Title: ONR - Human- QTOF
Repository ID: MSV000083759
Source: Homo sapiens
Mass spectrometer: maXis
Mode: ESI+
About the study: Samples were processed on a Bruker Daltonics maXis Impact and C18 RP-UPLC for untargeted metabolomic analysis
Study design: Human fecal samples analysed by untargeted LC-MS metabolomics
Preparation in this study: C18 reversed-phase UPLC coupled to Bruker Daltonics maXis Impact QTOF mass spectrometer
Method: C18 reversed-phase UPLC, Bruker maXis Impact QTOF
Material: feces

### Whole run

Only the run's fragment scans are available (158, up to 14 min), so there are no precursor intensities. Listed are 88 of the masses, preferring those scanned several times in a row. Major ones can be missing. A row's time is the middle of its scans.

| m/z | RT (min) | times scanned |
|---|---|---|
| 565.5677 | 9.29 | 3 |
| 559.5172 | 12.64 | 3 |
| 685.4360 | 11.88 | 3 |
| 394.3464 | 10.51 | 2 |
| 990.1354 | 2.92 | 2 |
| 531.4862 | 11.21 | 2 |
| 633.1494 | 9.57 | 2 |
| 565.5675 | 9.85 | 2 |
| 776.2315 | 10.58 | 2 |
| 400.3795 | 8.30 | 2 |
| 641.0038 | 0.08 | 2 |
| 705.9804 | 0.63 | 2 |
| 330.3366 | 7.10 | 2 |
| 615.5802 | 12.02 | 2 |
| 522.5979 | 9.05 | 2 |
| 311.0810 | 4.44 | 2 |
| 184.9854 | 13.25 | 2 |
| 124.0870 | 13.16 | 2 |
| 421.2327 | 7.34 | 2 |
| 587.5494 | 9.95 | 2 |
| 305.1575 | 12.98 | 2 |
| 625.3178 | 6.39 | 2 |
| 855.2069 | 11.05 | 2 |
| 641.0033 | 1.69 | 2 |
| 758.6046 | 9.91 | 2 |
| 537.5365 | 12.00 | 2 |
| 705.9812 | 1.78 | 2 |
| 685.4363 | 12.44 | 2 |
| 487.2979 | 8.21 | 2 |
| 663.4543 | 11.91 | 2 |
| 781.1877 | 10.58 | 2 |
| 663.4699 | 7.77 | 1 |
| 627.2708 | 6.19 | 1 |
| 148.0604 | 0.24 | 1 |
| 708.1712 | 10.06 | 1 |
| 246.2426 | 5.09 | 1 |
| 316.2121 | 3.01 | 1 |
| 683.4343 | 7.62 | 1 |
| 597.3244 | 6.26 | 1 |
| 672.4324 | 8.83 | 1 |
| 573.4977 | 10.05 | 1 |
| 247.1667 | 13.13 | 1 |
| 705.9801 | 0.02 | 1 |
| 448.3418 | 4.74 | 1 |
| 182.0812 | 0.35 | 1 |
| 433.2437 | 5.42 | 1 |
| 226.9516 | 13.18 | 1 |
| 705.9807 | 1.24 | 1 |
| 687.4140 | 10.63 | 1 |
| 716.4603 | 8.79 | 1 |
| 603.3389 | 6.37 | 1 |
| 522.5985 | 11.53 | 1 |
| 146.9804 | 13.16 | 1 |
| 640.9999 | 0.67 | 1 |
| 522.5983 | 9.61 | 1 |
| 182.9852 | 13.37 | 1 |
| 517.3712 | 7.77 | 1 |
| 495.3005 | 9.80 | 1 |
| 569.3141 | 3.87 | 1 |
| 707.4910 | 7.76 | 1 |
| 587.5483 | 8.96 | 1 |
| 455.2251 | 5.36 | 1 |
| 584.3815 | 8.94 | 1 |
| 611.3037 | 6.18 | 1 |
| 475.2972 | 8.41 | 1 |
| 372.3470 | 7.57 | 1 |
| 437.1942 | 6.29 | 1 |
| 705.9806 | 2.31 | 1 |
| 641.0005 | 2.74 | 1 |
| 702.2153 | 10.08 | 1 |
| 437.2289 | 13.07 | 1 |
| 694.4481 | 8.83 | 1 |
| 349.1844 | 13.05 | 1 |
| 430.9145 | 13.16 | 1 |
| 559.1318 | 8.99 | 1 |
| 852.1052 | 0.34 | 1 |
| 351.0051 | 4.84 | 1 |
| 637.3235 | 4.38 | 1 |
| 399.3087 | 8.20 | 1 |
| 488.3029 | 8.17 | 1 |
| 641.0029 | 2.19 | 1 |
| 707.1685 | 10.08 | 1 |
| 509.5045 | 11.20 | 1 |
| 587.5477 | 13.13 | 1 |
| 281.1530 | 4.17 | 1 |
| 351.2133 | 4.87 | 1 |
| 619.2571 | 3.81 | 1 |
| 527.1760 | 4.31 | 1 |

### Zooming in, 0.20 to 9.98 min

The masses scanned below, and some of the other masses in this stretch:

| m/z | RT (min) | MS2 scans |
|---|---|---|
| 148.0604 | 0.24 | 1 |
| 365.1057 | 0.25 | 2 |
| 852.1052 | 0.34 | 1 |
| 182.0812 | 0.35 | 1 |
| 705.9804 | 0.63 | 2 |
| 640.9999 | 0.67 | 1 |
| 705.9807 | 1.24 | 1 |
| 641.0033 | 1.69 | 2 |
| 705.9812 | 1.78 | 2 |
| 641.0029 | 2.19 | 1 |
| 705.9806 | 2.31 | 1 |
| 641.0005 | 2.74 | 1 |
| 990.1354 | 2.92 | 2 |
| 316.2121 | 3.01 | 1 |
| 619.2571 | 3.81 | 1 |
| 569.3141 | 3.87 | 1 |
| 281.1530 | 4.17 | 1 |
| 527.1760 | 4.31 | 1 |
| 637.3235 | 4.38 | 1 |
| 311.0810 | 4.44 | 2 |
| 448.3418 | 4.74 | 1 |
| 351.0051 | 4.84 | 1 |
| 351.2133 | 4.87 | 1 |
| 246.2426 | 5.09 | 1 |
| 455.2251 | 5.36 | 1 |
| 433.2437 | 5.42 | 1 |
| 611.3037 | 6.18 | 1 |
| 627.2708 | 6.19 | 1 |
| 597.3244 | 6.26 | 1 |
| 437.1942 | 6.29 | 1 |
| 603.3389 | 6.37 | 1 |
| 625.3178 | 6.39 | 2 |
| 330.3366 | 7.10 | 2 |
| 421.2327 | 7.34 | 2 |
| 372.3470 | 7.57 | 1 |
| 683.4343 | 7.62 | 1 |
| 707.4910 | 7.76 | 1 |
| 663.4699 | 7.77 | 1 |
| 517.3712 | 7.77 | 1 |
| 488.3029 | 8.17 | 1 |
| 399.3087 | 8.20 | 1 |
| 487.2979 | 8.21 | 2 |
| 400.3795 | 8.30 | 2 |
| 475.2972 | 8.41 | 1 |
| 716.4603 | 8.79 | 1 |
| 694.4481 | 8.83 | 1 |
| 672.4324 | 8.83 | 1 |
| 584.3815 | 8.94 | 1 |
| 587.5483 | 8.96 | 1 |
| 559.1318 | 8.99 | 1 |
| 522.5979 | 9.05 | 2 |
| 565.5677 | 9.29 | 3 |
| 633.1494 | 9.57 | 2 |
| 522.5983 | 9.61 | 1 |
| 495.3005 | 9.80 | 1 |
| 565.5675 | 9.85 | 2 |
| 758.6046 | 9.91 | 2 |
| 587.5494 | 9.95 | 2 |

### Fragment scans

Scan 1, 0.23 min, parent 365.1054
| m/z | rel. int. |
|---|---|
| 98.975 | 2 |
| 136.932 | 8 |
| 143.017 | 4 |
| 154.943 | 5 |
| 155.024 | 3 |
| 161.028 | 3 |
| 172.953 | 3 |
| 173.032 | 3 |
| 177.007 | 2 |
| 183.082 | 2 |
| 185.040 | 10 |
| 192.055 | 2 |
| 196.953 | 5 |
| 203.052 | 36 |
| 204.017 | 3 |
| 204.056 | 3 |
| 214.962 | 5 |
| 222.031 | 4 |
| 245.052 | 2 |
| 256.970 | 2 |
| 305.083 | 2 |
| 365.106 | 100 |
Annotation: The ion is C12H22NaO11+. Confidence 0.99.
Fragment ions:
  203.052: C6H12NaO6+
  245.052: C6H13O10+
  305.083: C10H18NaO9+ (loss of C2H4O2)
  365.106: C12H22NaO11+ precursor

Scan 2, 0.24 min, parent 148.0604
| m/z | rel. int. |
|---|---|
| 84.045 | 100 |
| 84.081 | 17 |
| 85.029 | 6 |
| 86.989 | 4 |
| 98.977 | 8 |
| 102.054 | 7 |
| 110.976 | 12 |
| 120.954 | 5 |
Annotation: glutamic acid, NC(CCC(=O)O)C(=O)O; C5H9NO4, [M+H]+. No standard was run. Confidence 0.96.
Chance of each structure for C5H9NO4 [M+H]+:
  glutamic acid, NC(CCC(=O)O)C(=O)O, p=0.96
  not listed, p=0.04
Fragment ions:
  84.045: C4H6NO+ (loss of CH2O2 + H2O)
  85.029: C4H5O2+ (loss of CH5NO2)
  102.054: C4H8NO2+ (loss of CH2O2)

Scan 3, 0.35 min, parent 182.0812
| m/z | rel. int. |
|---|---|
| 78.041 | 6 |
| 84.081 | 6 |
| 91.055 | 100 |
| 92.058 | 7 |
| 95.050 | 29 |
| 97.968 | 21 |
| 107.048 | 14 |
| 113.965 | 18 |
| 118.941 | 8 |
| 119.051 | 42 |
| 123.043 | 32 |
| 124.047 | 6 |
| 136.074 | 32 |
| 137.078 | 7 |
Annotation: The ion is C9H12NO3+. Confidence 0.98. Class: Carboxylic acids and derivatives. A better scan would help confirm this.
Fragment ions:
  84.081: C5H10N+ (loss of C4H2O3)
  91.055: C7H7+ (loss of C2H5NO3)
  95.050: C6H7O+ (loss of C3H5NO2)
  107.048: C7H7O+ (loss of C2H5NO2)
  123.043: C7H7O2+ (loss of C2H5NO)

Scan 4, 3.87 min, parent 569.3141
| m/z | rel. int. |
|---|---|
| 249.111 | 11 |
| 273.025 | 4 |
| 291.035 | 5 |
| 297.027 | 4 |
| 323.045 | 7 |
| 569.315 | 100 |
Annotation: The ion is C24H50NaO13+. This ion alone may not settle the call.

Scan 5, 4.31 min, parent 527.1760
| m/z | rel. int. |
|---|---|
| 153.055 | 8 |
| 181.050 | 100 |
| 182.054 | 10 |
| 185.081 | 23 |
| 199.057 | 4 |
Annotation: [M+H]+ of C24H30O13; a weak lead is COc1cc(C(=O)OCC2OC(Oc3cc(OC)c(OC)c(OC)c3)C(O)C(O)C2O)cc(OC)c1O or something close to it. Confidence 0.53. Class: Tannins.
Chance of each structure for C24H30O13 [M+H]+:
  COc1cc(C(=O)OCC2OC(Oc3cc(OC)c(OC)c(OC)c3)C(O)C(O)C2O)cc(OC)c1O, p=0.12
  COc1cc(OC)c(OC2OC(COC(=O)c3cc(OC)c(O)c(OC)c3)C(O)C(O)C2O)c(OC)c1 (in silico), p=0.04
  not listed, p=0.84
Fragment ions:
  153.055: C8H9O3+
  181.050: C9H9O4+
  185.081: C9H13O4+

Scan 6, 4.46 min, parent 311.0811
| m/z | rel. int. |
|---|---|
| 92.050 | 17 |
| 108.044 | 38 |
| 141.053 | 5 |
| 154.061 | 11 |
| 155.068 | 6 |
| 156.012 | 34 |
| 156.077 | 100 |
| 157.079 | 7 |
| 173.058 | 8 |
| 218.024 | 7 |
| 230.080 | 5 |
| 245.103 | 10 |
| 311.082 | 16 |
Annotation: Likely Sulfadimethoxine, COc1cc(NS(=O)(=O)c2ccc(N)cc2)nc(OC)n1 (C12H14N4O4S, [M+H]+). Confidence 0.79.
Chance of each structure for C12H14N4O4S [M+H]+:
  Sulfadimethoxine, COc1cc(NS(=O)(=O)c2ccc(N)cc2)nc(OC)n1, p=0.79
  sulphamoprine, COc1cc(OC)nc(NS(=O)(=O)c2ccc(N)cc2)n1, p=0.09
  Sulfadoxine, COc1ncnc(NS(=O)(=O)c2ccc(N)cc2)c1OC, p=0.05
  not listed, p=0.07
Fragment ions:
  92.050: C6H6N+
  108.044: C6H6NO+
  154.061: C6H8N3O2+
  156.012: C6H6NO2S+
  156.077: C6H10N3O2+
  218.024: C6H8N3O4S+ (loss of C6H7N)
  245.103: C12H13N4O2+ (loss of H2O2S)
  311.082: C12H15N4O4S+ precursor

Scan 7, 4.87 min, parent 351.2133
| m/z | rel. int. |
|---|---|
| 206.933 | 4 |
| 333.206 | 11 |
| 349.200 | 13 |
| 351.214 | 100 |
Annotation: Ion formula probably C18H32NaO5+.

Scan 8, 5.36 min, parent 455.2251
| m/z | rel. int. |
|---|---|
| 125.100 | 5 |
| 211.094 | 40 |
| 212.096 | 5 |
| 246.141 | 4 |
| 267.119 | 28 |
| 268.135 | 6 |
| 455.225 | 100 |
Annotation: Ion formula probably C21H36NaO9+.
Fragment ions:
  211.094: C9H16NaO4+
  246.141: C19H18+•
  267.119: C12H20NaO5+
  455.225: C21H36NaO9+ precursor

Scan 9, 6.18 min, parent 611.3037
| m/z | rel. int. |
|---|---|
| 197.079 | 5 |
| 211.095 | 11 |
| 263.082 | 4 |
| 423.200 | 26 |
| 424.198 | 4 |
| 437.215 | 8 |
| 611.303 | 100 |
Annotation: Ion formula probably C29H48NaO12+.
Fragment ions:
  197.079: C8H14NaO4+
  611.303: C29H48NaO12+ precursor

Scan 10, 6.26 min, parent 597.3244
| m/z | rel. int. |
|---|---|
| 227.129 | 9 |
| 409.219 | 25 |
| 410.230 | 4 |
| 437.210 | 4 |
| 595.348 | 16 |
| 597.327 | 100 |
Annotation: Ion formula probably C29H50NaO11+.
Fragment ions:
  227.129: C12H19O4+
  409.219: C20H34NaO7+
  597.327: C29H50NaO11+ precursor

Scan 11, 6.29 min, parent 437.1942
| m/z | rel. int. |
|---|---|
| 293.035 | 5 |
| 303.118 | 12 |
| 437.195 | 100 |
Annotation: Ion formula probably C24H30NaO6+. A better scan would help confirm this. Confidence 0.75.
Chance of each structure for C24H30O6 [M+Na]+:
  Dimethyldibenzylidene sorbitol, Cc1ccc(C2OC3COC(c4ccc(C)c(C)c4)OC3C(C(O)CO)O2)cc1C, p=0.18
  CCc1ccc(C2OC3COC(c4ccc(CC)cc4)OC3C(C(O)CO)O2)cc1, p=0.05
  not listed, p=0.77
Fragment ions:
  303.118: C15H20NaO5+
  437.195: C24H30NaO6+ precursor

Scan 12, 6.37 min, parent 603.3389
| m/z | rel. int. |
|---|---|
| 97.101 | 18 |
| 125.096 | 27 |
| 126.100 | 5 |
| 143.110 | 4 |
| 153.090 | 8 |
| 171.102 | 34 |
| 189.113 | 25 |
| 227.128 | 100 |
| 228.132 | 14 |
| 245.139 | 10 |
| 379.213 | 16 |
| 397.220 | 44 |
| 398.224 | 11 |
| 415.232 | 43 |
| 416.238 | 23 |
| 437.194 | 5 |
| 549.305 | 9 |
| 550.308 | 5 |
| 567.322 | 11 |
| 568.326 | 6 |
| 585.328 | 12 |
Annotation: Ion formula probably C30H51O12+.
Fragment ions:
  97.101: C7H13+
  125.096: C8H13O+
  153.090: C9H13O2+
  171.102: C9H15O3+
  189.113: C9H17O4+
  227.128: C12H19O4+
  245.139: C12H21O5+
  379.213: C21H31O6+
  397.220: C21H33O7+
  415.232: C21H35O8+
  416.238: C21H36O8+•
  549.305: C30H45O9+ (loss of 3 H2O)
  585.328: C30H49O11+ (loss of H2O)

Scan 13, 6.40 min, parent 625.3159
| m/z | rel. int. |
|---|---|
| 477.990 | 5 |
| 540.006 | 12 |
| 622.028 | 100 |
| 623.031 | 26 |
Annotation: Ion formula probably C30H50NaO12+. A better scan would help confirm this. Much of the strong signal is not assigned to this ion.

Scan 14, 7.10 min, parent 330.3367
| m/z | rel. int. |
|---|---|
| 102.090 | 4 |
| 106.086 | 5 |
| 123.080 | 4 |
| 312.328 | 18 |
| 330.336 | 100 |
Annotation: Ion C20H44NO2+, likely [M+H]+ of C20H43NO2; structure open. Confidence 0.72.
Chance of each structure:
  eicosanoate, CCCCCCCCCCCCCCCCCCCC(=O)O as [M+NH4]+, p=0.10
  2-(dimethylamino)octadecane-3,5-diol, CCCCCCCCCCCCCC(O)CC(O)C(C)N(C)C as [M+H]+, p=0.08
  not listed, p=0.82
Fragment ions:
  106.086: C4H12NO2+
  312.328: C20H42NO+ (loss of H2O)
  330.336: C20H44NO2+ precursor

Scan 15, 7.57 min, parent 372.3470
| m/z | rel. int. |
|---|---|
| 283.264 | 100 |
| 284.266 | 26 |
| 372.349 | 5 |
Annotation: The ion is C22H46NO3+. Confidence 0.92.
Fragment ions:
  283.264: C18H35O2+ (loss of C4H11NO)
  372.349: C22H46NO3+ precursor

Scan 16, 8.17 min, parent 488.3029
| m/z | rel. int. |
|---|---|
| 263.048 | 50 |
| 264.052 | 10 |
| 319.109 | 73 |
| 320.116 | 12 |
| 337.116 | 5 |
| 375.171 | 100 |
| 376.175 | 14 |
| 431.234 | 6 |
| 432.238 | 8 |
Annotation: Ion formula probably C29H44O4P+. The selected precursor is its M+1 isotope peak. Confidence 0.73.

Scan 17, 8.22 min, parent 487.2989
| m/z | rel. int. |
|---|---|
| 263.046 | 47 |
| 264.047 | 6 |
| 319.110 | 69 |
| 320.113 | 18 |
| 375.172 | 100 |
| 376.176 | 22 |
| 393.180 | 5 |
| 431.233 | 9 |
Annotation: Tentatively CC(C)(C)c1cc2c(c(C(C)(C)C)c1)OP(=O)(O)Oc1c(cc(C(C)(C)C)cc1C(C)(C)C)C2 (C29H43O4P, [M+H]+). Confidence 0.58. Class: Organic phosphoric acids and derivatives.
Chance of each structure for C29H43O4P [M+H]+:
  CC(C)(C)c1cc2c(c(C(C)(C)C)c1)OP(=O)(O)Oc1c(cc(C(C)(C)C)cc1C(C)(C)C)C2, p=0.58
  not listed, p=0.42
Fragment ions:
  263.046: C13H12O4P+
  319.110: C17H20O4P+
  375.172: C21H28O4P+
  431.233: C25H36O4P+ (loss of C4H8)

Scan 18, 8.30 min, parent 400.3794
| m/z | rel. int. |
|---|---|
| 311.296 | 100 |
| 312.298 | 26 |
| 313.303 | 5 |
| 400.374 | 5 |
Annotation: Ion formula probably C24H50NO3+. Confidence 0.90.
Chance of each structure for C24H50NO3 [M]+:
  2-hydroxyethyl-dimethyl-(2-octadecanoyloxyethyl)azanium, CCCCCCCCCCCCCCCCCC(=O)OCC[N+](C)(C)CCO, p=0.42
  not listed, p=0.58
Fragment ions:
  311.296: C20H39O2+ (loss of C4H11NO)
  400.374: C24H50NO3+ precursor

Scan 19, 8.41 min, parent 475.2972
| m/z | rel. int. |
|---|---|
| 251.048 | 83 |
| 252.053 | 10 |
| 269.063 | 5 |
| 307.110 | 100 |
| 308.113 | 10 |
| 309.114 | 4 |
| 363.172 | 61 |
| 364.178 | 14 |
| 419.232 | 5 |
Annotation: Ion C28H44O4P+, likely [M+H]+ of C28H43O4P; structure open. Confidence 0.90.
Fragment ions:
  307.110: C16H20O4P+
  363.172: C20H28O4P+
  419.232: C24H36O4P+ (loss of C4H8)

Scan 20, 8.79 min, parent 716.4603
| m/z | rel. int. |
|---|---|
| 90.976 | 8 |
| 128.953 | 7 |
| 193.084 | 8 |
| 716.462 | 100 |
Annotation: Ion formula probably C34H70NO12S+. A better scan would help confirm this.

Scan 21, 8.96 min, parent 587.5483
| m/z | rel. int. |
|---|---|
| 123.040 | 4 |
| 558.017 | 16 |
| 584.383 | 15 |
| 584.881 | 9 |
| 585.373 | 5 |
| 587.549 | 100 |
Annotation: The ion is C36H72N2NaO2+. This ion alone may not settle the call.

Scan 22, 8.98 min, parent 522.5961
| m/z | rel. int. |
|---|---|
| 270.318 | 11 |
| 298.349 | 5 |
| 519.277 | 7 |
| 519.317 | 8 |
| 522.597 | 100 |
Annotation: The ion is C36H76N+.

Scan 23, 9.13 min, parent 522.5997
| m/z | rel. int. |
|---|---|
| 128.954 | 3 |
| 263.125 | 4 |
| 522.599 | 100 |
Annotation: Ion formula probably C36H76N+. A better scan would help confirm this.

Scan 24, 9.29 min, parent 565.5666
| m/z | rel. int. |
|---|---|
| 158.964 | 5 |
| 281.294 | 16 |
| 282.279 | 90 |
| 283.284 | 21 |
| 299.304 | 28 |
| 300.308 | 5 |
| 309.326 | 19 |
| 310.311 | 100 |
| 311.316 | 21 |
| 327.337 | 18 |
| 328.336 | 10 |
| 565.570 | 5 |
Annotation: [M+H]+ of C36H72N2O2; probably N-[2-(hexadecanoylamino)ethyl]octadecanamide, CCCCCCCCCCCCCCCCCC(=O)NCCNC(=O)CCCCCCCCCCCCCCC or a near isomer. Confidence 0.73. Class: Fatty Acyls.
Fragment ions:
  281.294: C18H37N2+
  282.279: C18H36NO+
  299.304: C18H39N2O+
  309.326: C20H41N2+
  310.311: C20H40NO+
  327.337: C20H43N2O+
  565.570: C36H73N2O2+ precursor

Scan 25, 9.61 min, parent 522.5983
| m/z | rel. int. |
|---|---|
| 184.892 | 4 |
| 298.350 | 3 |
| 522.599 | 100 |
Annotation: Ion formula probably C36H76N+. A better scan would help confirm this.

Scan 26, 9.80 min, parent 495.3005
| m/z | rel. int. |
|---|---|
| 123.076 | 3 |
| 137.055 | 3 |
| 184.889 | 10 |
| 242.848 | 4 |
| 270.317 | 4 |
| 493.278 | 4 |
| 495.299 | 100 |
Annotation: The ion is C29H45NaO3P+. This ion alone may not settle the call.

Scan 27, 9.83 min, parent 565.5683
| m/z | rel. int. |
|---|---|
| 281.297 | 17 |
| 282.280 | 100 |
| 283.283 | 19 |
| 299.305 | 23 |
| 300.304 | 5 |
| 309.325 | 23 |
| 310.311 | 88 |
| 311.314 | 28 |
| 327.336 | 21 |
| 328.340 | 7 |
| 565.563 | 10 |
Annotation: [M+H]+ of C36H72N2O2; probably N-[2-(hexadecanoylamino)ethyl]octadecanamide, CCCCCCCCCCCCCCCCCC(=O)NCCNC(=O)CCCCCCCCCCCCCCC or a near isomer. Confidence 0.73. Class: Fatty Acyls.
Fragment ions:
  281.297: C18H37N2+
  282.280: C18H36NO+
  299.305: C18H39N2O+
  309.325: C20H41N2+
  310.311: C20H40NO+
  327.336: C20H43N2O+
  565.563: C36H73N2O2+ precursor

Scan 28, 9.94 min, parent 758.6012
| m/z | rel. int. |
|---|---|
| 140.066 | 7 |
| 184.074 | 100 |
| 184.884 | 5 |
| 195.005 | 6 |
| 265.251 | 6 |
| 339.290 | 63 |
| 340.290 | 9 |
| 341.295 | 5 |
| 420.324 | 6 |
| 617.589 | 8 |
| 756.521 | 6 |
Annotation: The ion is C43H85NO7P+. Confidence 0.99. Class: Glycerophospholipids.
Fragment ions:
  184.074: C5H15NO4P+
  195.005: C5H8O6P+
  265.251: C18H33O+
  339.290: C21H39O3+
  420.324: C22H47NO4P+
  617.589: C41H77O3+

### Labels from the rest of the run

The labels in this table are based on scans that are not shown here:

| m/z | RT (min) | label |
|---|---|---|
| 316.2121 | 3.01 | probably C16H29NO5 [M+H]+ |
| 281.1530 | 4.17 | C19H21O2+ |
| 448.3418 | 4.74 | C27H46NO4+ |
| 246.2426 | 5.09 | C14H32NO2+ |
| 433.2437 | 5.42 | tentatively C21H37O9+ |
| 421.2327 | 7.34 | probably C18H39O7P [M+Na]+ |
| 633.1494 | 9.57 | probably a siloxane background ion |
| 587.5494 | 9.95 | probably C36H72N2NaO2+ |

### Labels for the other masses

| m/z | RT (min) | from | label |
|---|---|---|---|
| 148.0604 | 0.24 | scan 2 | glutamic acid, C5H9NO4 [M+H]+ |
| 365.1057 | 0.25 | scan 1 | C12H22NaO11+ |
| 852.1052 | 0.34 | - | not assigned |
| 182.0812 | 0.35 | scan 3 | probably C9H12NO3+ |
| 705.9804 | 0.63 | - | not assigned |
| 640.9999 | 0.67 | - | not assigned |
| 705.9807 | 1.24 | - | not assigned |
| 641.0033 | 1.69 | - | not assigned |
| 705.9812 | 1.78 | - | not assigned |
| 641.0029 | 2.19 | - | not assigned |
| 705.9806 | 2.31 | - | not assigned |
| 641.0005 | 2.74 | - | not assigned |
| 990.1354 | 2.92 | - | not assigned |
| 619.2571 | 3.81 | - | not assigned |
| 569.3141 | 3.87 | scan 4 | probably C24H50NaO13+ |
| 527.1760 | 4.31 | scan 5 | tentatively COc1cc(C(=O)OCC2OC(Oc3cc(OC)c(OC)c(OC)c3)C(O)C(O)C2O)cc(OC)c1O or an isomer, C24H30O13 [M+H]+ |
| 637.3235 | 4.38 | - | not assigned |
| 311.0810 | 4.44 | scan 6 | likely Sulfadimethoxine, C12H14N4O4S [M+H]+, often an added standard |
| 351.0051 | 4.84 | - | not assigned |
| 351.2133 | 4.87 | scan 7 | tentatively C18H32NaO5+ |
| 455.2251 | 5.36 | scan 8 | tentatively C21H36NaO9+ |
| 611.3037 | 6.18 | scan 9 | tentatively C29H48NaO12+ |
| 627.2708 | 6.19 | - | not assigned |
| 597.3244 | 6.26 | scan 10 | tentatively C29H50NaO11+ |
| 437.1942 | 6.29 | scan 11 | tentatively C24H30NaO6+ |
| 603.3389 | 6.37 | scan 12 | tentatively C30H51O12+ |
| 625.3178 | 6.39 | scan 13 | tentatively C30H50NaO12+ (the spectrum may be mixed) |
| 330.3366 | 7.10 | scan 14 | probably C20H43NO2 [M+H]+ |
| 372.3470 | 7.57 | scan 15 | C22H46NO3+ |
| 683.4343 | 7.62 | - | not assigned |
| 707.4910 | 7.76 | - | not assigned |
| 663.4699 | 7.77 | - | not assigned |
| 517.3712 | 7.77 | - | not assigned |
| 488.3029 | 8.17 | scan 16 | perhaps an isotope peak of C29H44O4P+ |
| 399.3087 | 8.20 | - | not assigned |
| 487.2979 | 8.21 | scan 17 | tentatively CC(C)(C)c1cc2c(c(C(C)(C)C)c1)OP(=O)(O)Oc1c(cc(C(C)(C)C)cc1C(C)(C)C)C2, C29H43O4P [M+H]+, usually a lab contaminant |
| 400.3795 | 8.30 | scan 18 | tentatively C24H50NO3+ |
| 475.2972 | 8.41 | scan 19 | probably C28H43O4P [M+H]+ |
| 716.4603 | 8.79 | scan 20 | tentatively C34H70NO12S+ |
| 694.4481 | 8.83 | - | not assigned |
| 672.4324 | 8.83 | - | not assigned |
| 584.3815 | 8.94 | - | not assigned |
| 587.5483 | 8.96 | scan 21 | probably C36H72N2NaO2+ |
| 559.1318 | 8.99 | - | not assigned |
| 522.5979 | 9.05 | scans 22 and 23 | probably C36H76N+ |
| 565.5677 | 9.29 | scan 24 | likely N-[2-(hexadecanoylamino)ethyl]octadecanamide or an isomer, C36H72N2O2 [M+H]+, usually a lab contaminant |
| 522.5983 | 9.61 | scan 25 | tentatively C36H76N+ |
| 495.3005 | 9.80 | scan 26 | probably C29H45NaO3P+ |
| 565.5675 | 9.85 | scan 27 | likely N-[2-(hexadecanoylamino)ethyl]octadecanamide or an isomer, C36H72N2O2 [M+H]+, usually a lab contaminant |
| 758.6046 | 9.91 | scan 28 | C43H85NO7P+ |